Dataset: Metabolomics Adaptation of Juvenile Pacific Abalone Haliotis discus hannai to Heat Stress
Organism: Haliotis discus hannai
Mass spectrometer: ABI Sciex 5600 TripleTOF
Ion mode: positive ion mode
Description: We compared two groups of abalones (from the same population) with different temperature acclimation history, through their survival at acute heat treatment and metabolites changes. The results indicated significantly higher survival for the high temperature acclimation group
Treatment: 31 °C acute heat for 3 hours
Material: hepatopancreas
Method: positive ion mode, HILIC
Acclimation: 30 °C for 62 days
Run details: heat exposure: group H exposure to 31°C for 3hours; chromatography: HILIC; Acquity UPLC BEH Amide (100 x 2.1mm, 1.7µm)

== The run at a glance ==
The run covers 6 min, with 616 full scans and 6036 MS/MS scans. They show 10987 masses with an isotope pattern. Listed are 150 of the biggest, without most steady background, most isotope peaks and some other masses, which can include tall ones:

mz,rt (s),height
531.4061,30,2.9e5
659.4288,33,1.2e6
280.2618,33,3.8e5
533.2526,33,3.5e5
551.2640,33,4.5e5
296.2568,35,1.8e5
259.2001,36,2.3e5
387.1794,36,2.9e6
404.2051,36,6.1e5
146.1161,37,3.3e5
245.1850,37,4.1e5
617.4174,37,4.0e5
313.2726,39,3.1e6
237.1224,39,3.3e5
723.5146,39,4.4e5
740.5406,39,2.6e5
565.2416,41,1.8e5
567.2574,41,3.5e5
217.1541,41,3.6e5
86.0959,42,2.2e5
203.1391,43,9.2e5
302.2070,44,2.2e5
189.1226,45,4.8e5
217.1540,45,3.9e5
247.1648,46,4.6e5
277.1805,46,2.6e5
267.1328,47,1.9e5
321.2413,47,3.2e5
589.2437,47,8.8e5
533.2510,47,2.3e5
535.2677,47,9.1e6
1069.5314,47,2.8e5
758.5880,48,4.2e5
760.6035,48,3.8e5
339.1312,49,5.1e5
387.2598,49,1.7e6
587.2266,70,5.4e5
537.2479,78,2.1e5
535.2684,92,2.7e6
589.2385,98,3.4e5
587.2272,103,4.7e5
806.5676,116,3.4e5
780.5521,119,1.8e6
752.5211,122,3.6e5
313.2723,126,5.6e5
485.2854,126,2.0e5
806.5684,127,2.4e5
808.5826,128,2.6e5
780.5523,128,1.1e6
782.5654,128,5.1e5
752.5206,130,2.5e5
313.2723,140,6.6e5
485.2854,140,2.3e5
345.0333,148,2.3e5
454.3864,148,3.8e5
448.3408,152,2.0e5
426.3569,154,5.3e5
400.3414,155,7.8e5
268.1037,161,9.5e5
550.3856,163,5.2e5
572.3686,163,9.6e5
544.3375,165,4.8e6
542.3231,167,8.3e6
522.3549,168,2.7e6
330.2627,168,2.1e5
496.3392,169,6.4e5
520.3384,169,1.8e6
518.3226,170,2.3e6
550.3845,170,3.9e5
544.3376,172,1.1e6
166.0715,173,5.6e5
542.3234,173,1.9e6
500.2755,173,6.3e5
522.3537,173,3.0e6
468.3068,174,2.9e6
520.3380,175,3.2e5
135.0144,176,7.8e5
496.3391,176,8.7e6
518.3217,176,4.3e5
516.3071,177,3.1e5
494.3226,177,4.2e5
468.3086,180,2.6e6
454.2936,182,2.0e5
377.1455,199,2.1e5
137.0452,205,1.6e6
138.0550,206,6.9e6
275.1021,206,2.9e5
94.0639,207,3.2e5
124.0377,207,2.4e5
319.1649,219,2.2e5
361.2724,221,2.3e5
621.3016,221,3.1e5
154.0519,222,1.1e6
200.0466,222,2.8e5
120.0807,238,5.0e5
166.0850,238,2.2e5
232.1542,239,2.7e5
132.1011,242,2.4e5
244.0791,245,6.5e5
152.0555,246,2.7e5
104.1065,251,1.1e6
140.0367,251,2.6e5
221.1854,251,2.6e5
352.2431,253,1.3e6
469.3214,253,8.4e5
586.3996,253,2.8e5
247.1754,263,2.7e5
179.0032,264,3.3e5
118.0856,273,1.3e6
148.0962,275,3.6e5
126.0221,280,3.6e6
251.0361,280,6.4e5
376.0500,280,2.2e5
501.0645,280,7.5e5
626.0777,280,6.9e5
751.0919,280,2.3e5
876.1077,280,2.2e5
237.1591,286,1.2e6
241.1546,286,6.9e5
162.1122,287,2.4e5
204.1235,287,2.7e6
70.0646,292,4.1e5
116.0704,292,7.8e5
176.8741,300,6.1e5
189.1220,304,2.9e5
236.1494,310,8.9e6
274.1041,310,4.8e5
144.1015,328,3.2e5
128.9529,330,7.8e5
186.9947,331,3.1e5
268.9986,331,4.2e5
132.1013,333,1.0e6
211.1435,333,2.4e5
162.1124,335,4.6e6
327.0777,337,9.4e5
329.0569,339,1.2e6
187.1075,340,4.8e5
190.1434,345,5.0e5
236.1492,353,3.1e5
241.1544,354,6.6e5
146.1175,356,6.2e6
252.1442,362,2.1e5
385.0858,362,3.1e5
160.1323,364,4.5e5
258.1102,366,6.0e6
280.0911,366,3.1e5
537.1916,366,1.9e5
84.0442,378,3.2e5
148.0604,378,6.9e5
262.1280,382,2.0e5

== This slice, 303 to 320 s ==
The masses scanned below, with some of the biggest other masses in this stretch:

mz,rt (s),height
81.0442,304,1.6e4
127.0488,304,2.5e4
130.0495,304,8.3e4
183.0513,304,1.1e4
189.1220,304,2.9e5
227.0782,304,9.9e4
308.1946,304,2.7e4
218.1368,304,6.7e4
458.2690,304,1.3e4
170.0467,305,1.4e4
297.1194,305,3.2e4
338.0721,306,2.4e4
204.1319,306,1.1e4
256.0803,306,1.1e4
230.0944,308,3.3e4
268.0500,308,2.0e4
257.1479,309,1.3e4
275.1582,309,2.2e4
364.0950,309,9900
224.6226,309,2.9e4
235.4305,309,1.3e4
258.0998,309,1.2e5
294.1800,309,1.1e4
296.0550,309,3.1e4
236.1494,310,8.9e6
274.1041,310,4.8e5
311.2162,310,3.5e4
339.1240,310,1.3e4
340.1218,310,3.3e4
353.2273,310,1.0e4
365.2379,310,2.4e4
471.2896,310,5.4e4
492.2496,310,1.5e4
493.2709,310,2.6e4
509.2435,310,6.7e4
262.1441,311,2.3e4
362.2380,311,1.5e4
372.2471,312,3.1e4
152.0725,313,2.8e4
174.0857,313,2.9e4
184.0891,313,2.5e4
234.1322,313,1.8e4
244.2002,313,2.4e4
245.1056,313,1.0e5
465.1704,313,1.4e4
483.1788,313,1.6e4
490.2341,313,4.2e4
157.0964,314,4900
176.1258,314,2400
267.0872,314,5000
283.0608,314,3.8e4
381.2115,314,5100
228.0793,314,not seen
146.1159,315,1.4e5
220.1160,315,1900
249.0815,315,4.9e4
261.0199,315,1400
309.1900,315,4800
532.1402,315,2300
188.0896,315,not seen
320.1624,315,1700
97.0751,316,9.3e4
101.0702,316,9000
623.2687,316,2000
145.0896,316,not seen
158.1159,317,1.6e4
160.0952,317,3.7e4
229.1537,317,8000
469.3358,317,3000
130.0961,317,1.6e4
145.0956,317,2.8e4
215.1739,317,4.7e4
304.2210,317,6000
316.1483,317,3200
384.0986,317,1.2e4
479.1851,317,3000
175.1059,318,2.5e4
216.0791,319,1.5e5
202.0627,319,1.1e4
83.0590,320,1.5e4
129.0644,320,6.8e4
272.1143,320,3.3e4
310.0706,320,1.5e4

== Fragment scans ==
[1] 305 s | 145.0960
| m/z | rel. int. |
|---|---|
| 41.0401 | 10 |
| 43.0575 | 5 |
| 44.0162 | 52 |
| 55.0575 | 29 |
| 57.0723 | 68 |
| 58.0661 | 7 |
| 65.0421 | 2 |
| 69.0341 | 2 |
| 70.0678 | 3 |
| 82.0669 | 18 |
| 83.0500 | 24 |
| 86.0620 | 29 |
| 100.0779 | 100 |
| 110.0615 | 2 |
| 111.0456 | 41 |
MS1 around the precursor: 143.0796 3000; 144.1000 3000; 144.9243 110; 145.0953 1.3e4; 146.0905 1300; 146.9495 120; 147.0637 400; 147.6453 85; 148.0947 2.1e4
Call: [M+H]+ of C6H12N2O2; a weak lead is Adipamide, NC(=O)CCCCC(N)=O or something close to it. Much of the strong signal is not assigned to this ion.

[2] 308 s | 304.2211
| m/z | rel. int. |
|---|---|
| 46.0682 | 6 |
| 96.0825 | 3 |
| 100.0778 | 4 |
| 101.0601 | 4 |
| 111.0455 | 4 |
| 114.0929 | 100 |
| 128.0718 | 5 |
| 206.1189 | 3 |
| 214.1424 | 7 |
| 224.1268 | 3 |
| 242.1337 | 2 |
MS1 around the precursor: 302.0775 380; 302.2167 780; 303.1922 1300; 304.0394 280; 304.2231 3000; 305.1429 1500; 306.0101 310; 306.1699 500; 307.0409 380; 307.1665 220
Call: Tentative composition C14H30N3O4+. Estimated probability 0.54.
Annotated peaks: m/z 111.0455 C6H7O2+; m/z 114.0929 C6H12NO+ loss of C8H18N2O3; m/z 128.0718 C6H10NO2+ loss of C8H20N2O2

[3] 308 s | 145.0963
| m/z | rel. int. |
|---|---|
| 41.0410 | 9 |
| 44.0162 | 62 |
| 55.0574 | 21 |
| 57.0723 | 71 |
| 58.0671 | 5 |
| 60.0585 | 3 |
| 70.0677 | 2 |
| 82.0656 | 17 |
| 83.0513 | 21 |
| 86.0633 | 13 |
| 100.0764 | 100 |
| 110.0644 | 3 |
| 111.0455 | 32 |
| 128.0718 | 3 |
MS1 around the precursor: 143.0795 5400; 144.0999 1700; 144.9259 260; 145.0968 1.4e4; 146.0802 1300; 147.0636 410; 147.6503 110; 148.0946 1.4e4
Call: [M+H]+ of C6H12N2O2; a weak lead is Adipamide, NC(=O)CCCCC(N)=O or something close to it. Much of the strong signal is not assigned to this ion.

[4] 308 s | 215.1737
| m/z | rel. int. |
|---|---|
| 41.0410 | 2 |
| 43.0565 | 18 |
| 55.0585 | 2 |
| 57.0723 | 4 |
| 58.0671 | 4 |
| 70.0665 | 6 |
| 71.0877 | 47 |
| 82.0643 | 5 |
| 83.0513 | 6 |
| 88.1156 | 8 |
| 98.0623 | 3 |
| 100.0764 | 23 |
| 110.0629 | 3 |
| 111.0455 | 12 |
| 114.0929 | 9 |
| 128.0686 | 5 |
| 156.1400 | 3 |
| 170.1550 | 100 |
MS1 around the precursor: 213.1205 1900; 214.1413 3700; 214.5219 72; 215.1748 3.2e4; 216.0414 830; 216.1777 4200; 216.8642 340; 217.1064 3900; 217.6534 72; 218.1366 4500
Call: [M+H]+ of C11H22N2O2; a weak lead is N'-pentylhexanediamide, CCCCCNC(=O)CCCCC(N)=O or something close to it. Estimated probability 0.52. Class: Fatty Acyls.
Chance of each structure for C11H22N2O2 [M+H]+: 0.44 N'-pentylhexanediamide, CCCCCNC(=O)CCCCC(N)=O; 0.56 not listed
Annotated peaks: m/z 70.0665 C4H8N+ loss of C7H15NO2; m/z 82.0643 C5H8N+ loss of C6H15NO2; m/z 83.0513 C5H7O+ loss of C6H16N2O; m/z 100.0764 C5H10NO+ loss of C6H13NO; m/z 111.0455 C6H7O2+; m/z 114.0929 C6H12NO+ loss of C5H11NO; m/z 170.1550 C10H20NO+ loss of CH3NO

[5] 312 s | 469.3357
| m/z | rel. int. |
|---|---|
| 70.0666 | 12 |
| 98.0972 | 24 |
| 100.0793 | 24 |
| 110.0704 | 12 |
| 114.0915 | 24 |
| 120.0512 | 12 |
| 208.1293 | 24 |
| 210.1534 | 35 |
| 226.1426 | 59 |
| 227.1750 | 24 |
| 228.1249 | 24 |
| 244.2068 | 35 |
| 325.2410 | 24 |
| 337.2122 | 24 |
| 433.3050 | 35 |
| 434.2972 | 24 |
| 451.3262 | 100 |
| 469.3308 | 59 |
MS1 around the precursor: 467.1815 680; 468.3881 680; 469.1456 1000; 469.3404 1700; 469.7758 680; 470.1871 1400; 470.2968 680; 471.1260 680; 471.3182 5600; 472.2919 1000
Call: Fragments with one fitting formula: 98.0972 C6H12N+, 70.0666 C4H8N+.

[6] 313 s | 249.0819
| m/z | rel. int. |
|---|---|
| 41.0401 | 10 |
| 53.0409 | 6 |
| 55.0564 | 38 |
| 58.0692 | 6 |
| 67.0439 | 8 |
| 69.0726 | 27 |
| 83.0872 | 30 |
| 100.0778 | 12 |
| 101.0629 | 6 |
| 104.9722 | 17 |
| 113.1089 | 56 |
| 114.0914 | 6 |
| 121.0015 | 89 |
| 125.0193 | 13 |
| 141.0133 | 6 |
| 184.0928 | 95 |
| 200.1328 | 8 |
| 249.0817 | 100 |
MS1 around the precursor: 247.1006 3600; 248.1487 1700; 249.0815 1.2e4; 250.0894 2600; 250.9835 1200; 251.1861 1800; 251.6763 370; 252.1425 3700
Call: Fragments with one fitting formula: 83.0872 C6H11+, 41.0401 C3H5+.

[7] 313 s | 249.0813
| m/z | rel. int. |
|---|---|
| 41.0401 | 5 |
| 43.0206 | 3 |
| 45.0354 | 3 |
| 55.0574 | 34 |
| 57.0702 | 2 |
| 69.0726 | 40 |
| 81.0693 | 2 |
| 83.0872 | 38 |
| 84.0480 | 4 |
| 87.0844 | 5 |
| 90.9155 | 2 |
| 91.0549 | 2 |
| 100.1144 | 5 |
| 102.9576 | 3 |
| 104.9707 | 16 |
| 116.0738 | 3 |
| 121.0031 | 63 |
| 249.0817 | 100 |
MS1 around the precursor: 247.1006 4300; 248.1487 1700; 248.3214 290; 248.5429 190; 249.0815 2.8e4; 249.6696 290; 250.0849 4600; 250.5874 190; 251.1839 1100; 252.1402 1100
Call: Fragments with one fitting formula: 83.0872 C6H11+, 41.0401 C3H5+.

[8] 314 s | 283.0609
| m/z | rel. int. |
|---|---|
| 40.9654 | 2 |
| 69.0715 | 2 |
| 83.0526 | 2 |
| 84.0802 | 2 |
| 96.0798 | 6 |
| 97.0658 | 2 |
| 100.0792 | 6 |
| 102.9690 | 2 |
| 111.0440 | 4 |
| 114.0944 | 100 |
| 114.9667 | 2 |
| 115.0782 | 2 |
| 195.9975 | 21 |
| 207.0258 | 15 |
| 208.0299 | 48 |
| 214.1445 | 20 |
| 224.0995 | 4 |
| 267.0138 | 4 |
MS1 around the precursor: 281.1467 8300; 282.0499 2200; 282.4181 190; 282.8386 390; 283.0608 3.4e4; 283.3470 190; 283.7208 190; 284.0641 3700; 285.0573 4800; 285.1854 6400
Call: Ion formula C9H16KN4O2S+; adduct and structure open. Another ion of the same compound would help confirm this. Much of the strong signal is not assigned to this ion.

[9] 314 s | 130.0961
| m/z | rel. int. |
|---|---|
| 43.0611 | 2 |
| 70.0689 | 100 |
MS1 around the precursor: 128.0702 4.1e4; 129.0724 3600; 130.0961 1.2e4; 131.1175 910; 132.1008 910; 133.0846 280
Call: Ion C5H12N3O+, likely [M+H]+ of C5H11N3O; structure open. Much of the strong signal is not assigned to this ion.

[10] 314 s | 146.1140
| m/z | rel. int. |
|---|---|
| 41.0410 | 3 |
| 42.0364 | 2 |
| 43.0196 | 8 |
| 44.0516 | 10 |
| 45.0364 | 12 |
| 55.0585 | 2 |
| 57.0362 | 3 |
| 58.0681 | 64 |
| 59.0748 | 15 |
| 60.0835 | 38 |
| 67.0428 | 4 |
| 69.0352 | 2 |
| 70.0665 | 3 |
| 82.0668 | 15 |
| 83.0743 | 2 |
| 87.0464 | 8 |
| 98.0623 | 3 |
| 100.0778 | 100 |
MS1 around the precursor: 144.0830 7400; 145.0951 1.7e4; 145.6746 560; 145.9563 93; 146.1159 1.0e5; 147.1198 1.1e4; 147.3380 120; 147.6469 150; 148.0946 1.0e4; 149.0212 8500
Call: Not annotated.

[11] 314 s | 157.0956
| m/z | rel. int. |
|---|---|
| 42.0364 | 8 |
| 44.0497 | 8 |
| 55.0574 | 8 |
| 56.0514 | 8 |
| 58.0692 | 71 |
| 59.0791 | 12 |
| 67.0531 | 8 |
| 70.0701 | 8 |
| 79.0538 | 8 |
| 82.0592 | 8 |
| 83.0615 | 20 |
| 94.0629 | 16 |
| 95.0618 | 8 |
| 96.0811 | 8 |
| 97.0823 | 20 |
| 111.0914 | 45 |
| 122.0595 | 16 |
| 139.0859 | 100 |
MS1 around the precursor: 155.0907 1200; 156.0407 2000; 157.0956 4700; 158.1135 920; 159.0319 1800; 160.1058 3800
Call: Tentative composition C7H13N2O2+. This spectrum alone may not be enough to confirm it.

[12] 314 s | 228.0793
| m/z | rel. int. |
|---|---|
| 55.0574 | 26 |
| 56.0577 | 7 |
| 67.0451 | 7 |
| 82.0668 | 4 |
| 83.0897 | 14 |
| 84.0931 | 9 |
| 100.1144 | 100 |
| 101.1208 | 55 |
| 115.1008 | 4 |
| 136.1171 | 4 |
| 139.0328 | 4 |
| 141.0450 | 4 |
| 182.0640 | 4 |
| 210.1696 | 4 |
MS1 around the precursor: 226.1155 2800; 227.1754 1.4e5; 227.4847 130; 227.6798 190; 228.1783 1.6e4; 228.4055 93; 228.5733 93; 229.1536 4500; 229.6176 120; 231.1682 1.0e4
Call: Tentative composition C9H14N3O2S+. Another ion of the same compound would help confirm this. Estimated probability 0.90.
Annotated peaks: m/z 100.1144 C6H14N+ loss of C3N2O2S

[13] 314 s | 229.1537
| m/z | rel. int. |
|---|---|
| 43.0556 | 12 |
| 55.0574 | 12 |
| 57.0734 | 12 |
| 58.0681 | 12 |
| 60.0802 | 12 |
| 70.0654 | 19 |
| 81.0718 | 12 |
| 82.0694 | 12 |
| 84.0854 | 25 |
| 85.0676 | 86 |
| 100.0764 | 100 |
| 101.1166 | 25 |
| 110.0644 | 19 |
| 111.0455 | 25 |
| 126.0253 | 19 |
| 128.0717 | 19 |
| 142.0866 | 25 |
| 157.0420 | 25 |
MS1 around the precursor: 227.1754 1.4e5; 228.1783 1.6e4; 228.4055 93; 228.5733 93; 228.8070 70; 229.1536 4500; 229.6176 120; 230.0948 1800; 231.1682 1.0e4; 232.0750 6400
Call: Tentative composition C11H21N2O3+. This spectrum alone may not be enough to confirm it. Much of the strong signal is not assigned to this ion.

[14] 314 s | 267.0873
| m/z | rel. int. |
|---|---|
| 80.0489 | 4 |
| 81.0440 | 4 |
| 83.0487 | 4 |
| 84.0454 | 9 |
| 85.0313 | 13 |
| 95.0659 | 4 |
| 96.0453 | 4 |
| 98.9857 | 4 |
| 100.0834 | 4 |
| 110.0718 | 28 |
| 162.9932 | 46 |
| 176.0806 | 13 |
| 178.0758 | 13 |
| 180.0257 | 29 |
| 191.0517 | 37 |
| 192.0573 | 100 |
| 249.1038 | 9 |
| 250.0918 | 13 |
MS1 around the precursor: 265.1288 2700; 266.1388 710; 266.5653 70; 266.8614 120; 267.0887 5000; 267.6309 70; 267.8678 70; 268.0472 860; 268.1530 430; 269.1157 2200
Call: Elutes with scan 8, and the two masses fit one molecule, C9H16N4O2S, as [M+K]+ there and [M+Na]+ here. That would make the ion C9H16N4NaO2S+.
Annotated peaks: m/z 84.0454 C4H6NO+ loss of C5H10N3NaOS; m/z 96.0453 C5H6NO+ loss of C4H10N3NaOS; m/z 110.0718 C5H8N3+ loss of C4H8NNaO2S; m/z 176.0806 C7H11N3NaO+ loss of C2H5NOS; m/z 180.0257 C7H6N3OS+; m/z 192.0573 C7H11N3NaS+ loss of C2H5NO2

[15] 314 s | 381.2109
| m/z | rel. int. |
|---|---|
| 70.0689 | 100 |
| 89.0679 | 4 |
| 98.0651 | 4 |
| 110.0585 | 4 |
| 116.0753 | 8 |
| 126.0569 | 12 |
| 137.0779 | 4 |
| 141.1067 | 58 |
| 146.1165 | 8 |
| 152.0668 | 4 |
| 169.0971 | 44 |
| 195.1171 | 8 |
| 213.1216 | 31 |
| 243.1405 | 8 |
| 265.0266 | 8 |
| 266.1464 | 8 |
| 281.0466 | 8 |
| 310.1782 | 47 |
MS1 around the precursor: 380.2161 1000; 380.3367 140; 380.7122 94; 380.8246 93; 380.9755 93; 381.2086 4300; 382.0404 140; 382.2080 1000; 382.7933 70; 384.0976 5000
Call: Ion C18H29N4O5+, likely [M+H]+ of C18H28N4O5; structure open. Much of the strong signal is not assigned to this ion.

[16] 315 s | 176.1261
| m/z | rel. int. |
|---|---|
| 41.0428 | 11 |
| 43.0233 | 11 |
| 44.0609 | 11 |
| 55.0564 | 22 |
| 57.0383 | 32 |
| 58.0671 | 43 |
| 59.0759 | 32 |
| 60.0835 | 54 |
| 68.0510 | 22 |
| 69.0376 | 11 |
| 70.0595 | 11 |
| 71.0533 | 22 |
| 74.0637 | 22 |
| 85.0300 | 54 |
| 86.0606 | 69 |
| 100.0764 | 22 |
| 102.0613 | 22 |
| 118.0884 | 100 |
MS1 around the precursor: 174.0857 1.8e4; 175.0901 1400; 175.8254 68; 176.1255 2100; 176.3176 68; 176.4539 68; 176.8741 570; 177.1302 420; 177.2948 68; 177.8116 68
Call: Tentative composition C8H18NO3+. This spectrum alone may not be enough to confirm it.

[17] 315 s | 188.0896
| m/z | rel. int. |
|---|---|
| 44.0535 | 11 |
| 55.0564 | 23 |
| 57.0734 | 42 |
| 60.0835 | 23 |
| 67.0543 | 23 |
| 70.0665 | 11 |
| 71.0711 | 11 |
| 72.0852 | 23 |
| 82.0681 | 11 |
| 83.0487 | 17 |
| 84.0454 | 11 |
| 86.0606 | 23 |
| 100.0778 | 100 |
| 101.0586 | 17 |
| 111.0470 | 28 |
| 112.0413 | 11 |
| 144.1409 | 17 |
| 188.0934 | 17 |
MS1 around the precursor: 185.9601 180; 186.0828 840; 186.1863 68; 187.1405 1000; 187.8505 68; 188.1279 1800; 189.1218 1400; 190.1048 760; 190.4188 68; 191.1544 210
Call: No annotation.

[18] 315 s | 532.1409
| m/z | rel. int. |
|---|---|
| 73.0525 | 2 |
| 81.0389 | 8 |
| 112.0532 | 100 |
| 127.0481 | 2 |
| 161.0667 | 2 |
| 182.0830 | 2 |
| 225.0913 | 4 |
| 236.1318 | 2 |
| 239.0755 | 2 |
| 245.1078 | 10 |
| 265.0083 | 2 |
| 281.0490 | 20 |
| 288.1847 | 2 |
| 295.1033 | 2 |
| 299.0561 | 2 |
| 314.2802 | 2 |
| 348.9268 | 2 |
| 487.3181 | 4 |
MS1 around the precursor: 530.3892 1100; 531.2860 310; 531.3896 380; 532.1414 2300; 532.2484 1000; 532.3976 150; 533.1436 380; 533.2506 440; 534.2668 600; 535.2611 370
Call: Tentative composition C19H27N5O11P+. Estimated probability 0.61.
Chance of each structure for C19H26N5O11P [M+H]+: 0.38 Cc1cn(C2CC(OP(=O)(O)OCC3OC(n4ccc(N)nc4=O)CC3O)C(CO)O2)c(=O)[nH]c1=O; 0.10 Cc1cn(C2CC(O)C(COP(=O)(O)OC3CC(n4ccc(N)nc4=O)OC3CO)O2)c(=O)[nH]c1=O; 0.05 Cc1cn(C2CC(OP(=O)(O)OC3CC(n4ccc(N)nc4=O)OC3CO)C(CO)O2)c(=O)[nH]c1=O; 0.47 not listed

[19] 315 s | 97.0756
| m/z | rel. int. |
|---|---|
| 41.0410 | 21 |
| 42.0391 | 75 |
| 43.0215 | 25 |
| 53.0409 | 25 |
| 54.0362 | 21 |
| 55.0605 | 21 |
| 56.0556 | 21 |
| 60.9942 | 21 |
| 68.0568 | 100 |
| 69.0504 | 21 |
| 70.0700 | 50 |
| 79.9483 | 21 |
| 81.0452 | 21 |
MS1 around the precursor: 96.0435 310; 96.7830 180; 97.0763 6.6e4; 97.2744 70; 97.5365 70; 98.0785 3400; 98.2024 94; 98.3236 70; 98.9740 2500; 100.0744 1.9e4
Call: Tentative composition C5H9N2+. This spectrum alone may not be enough to confirm it. Much of the strong signal is not assigned to this ion.

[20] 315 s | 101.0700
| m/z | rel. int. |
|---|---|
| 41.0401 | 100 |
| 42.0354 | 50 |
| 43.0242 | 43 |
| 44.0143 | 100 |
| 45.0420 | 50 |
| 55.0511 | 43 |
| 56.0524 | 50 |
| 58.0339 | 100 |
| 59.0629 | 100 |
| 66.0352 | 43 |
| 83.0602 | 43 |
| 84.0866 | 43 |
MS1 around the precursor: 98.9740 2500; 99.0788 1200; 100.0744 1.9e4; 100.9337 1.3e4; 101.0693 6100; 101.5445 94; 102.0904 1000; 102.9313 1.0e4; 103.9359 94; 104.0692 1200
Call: Tentative composition C4H9N2O+. The spectrum may be mixed.

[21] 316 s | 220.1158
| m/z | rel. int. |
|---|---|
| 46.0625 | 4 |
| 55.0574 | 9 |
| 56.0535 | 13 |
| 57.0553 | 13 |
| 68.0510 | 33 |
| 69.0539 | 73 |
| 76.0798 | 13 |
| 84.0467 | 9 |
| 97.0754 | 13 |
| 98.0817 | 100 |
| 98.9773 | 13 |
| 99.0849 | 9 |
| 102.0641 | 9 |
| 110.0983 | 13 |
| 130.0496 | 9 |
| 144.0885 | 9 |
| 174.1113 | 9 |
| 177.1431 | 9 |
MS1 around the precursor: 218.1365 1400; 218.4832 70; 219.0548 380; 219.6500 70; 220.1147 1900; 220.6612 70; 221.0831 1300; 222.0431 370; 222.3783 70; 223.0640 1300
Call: Fragments with one fitting formula: 110.0983 C7H12N+, 68.0510 C4H6N+.

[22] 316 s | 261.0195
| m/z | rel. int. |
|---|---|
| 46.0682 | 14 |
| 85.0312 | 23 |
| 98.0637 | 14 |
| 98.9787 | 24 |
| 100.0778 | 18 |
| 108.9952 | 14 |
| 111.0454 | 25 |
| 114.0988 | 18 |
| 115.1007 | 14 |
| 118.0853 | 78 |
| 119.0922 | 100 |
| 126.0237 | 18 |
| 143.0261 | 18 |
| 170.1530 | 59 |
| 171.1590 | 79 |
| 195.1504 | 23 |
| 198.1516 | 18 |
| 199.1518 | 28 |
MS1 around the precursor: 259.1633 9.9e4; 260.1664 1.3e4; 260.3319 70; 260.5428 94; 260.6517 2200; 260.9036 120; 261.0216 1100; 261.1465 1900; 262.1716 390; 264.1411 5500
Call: Unassigned. The spectrum may be mixed.

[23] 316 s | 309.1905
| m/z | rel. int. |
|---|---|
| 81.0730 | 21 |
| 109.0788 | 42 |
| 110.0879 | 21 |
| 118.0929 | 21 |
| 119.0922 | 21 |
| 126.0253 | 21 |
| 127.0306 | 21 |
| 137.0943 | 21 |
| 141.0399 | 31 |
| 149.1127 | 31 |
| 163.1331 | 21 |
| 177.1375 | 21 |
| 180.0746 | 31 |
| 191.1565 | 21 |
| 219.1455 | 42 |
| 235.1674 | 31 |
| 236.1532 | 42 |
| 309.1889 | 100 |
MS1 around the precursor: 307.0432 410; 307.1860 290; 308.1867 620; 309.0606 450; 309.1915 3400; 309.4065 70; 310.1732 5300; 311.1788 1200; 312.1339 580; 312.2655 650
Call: Mass differences fit C6H10O4 to 163.1331. Fragments with one fitting formula: 163.1331 C8H19O3+.

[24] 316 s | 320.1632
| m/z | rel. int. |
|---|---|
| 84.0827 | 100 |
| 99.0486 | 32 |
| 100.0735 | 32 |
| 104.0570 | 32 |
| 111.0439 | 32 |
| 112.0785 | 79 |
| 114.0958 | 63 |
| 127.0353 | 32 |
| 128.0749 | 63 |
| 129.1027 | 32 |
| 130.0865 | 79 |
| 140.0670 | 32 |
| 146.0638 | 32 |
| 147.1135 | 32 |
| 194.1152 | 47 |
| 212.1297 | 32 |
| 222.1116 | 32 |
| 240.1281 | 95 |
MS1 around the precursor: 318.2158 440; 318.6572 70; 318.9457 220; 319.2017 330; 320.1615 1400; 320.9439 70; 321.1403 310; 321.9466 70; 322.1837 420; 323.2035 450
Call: Fragments with one fitting formula: 84.0827 C5H10N+. Often a marker: 84.0827 (lysine or pipecolate immonium); isomers are possible.

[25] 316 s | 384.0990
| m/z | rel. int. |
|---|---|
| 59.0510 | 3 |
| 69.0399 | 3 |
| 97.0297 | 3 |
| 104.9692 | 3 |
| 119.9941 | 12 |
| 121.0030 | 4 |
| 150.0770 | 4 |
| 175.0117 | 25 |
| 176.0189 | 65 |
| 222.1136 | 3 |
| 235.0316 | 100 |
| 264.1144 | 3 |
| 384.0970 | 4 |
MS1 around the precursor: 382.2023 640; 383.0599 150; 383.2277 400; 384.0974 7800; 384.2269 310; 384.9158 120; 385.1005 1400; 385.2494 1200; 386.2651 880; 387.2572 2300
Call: No annotation.

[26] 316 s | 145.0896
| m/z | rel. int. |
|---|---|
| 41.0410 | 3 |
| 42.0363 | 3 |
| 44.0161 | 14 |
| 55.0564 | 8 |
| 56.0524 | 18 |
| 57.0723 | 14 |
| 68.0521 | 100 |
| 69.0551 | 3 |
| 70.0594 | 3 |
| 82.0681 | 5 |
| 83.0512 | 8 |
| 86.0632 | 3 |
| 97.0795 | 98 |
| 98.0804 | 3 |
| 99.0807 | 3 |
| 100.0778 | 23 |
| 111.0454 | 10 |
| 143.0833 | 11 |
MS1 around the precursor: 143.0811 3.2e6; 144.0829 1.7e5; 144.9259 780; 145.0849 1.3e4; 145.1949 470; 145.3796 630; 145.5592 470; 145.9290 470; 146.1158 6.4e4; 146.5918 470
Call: Fragments with one fitting formula: 83.0512 C5H7O+.

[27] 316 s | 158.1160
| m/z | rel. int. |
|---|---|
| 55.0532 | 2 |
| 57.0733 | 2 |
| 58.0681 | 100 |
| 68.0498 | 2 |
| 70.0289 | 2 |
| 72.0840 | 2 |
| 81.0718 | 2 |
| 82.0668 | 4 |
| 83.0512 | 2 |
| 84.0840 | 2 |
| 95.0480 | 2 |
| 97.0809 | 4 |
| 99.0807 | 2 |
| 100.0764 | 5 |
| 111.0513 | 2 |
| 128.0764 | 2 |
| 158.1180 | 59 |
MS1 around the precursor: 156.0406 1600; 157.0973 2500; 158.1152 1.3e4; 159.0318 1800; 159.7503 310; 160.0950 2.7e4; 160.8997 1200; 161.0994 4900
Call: Ion formula C8H16NO2+; adduct and structure open. A better scan would help confirm this. Much of the strong signal is not assigned to this ion.

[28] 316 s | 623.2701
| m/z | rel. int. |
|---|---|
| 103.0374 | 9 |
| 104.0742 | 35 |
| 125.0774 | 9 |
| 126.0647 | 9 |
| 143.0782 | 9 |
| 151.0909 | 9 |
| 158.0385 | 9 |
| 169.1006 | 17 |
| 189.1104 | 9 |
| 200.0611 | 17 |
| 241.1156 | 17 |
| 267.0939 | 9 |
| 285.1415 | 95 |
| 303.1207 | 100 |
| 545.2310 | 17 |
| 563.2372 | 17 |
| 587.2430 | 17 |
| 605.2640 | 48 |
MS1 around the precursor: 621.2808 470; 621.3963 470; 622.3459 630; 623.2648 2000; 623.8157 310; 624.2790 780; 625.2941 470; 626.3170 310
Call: Mass differences fit H2O to 605.2640, C6H6 to 545.2310.

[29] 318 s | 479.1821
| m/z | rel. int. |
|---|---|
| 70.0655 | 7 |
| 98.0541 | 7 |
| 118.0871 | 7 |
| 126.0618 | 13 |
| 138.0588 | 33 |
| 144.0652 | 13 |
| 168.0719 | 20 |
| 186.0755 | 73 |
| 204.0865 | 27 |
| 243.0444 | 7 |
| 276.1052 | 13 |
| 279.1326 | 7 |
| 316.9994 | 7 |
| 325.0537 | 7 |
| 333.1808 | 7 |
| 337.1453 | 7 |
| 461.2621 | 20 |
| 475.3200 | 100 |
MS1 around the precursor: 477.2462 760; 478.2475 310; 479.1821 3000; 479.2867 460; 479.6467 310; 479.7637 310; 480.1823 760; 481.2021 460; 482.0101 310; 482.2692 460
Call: Mass differences fit C8H13NO5 to 276.1052. Fragments with one fitting formula: 118.0871 C5H12NO2+, 70.0655 C4H8N+.

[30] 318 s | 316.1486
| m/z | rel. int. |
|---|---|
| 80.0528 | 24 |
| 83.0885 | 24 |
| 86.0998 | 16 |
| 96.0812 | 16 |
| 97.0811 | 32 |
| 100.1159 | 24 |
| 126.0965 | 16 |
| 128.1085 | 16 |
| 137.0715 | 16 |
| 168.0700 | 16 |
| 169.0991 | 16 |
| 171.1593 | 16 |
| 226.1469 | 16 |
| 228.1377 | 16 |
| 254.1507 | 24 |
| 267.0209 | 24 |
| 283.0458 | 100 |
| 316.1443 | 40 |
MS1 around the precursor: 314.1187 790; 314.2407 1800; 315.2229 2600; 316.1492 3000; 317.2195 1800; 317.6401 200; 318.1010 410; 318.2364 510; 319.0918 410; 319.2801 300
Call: Not annotated.

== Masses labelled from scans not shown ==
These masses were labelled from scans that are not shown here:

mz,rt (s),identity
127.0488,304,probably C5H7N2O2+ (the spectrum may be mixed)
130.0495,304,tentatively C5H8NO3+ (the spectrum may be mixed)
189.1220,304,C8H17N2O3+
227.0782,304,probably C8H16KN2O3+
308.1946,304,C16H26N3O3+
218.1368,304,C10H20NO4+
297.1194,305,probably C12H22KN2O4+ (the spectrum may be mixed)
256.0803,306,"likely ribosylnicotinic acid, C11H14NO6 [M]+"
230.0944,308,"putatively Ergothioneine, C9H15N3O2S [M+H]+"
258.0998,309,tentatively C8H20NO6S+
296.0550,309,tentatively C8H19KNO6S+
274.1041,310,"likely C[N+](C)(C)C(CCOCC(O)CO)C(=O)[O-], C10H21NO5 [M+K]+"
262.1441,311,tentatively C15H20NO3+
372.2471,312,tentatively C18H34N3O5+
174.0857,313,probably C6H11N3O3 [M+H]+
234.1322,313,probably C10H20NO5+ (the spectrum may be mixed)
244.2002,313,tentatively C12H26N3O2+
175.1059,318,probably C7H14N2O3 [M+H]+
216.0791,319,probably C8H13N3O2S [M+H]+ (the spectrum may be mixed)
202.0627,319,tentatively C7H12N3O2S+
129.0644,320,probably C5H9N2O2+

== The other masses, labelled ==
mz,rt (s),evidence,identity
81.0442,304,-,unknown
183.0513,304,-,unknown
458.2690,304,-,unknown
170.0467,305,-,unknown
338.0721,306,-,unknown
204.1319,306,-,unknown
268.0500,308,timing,probably [M+K]+ of the molecule that gives 230.0944 (putatively Ergothioneine)
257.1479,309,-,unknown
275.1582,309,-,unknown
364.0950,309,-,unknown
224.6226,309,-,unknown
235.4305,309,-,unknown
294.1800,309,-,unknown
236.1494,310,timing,probably [M+H]+ of the molecule that gives 274.1041 (likely C[N+](C)(C)C(CCOCC(O)CO)C(=O)[O-])
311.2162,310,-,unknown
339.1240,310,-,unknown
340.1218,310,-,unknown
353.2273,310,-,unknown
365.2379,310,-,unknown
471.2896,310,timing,probably [2M+H]+ of the molecule that gives 274.1041 (likely C[N+](C)(C)C(CCOCC(O)CO)C(=O)[O-])
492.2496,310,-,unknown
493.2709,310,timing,probably [2M+Na]+ of the molecule that gives 274.1041 (likely C[N+](C)(C)C(CCOCC(O)CO)C(=O)[O-])
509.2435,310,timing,probably [2M+K]+ of the molecule that gives 274.1041 (likely C[N+](C)(C)C(CCOCC(O)CO)C(=O)[O-])
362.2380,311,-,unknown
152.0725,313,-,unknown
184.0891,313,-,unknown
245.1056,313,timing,probably [M+H]+ of the molecule that gives 283.0608 (C9H16N4O2S)
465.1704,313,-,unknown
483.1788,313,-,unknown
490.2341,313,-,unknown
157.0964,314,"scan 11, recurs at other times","tentatively C7H13N2O2+ (perhaps background, or a peak's tail)"
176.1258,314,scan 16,tentatively C8H18NO3+
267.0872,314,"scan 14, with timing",probably [M+Na]+ of the molecule that gives 283.0608 (C9H16N4O2S)
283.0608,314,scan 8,"probably C9H16KN4O2S+ (the spectrum may be mixed), which with 245.1056 and 267.0872 fits [M+K]+ of C9H16N4O2S"
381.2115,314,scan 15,probably C18H28N4O5 [M+H]+ (the spectrum may be mixed)
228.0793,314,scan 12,"tentatively C9H14N3O2S+ (not in the survey scan, so doubtful)"
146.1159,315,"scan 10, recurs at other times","unknown (perhaps background, or a peak's tail)"
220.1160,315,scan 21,unknown
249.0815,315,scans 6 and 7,unknown
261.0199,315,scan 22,unknown
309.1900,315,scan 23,unknown
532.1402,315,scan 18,tentatively C19H27N5O11P+
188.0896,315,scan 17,unknown
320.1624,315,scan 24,unknown
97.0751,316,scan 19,tentatively C5H9N2+ (the spectrum may be mixed)
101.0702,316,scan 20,tentatively C4H9N2O+ (the spectrum may be mixed)
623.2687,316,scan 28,unknown
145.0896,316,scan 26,unknown
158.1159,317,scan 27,probably C8H16NO2+ (the spectrum may be mixed)
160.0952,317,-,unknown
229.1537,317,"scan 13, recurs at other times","tentatively C11H21N2O3+ (the spectrum may be mixed) (perhaps background, or a peak's tail)"
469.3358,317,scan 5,unknown
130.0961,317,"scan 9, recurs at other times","probably C5H11N3O [M+H]+ (the spectrum may be mixed) (perhaps background, or a peak's tail)"
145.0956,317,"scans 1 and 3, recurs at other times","tentatively Adipamide or an isomer, C6H12N2O2 [M+H]+ (the spectrum may be mixed) (perhaps background, or a peak's tail)"
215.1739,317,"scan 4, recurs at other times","tentatively N'-pentylhexanediamide or an isomer, C11H22N2O2 [M+H]+ (perhaps background, or a peak's tail)"
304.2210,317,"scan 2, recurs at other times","tentatively C14H30N3O4+ (perhaps background, or a peak's tail)"
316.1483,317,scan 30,unknown
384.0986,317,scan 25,unknown
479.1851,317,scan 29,unknown
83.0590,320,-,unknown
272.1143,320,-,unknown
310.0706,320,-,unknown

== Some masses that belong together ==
- At 308 s, 2 masses probably come from one molecule, putatively Ergothioneine (C9H15N3O2S): 230.0944 [M+H]+ and 268.0500 [M+K]+.
- At 310 s, 5 masses probably come from one molecule, likely C[N+](C)(C)C(CCOCC(O)CO)C(=O)[O-] (C10H21NO5): 274.1041 [M+K]+, 236.1494 [M+H]+, 471.2896 [2M+H]+, 493.2709 [2M+Na]+ and 509.2435 [2M+K]+.
- At 314 s, 3 masses probably come from one molecule, C9H16N4O2S: 283.0608 [M+K]+, 245.1056 [M+H]+ and 267.0872 [M+Na]+.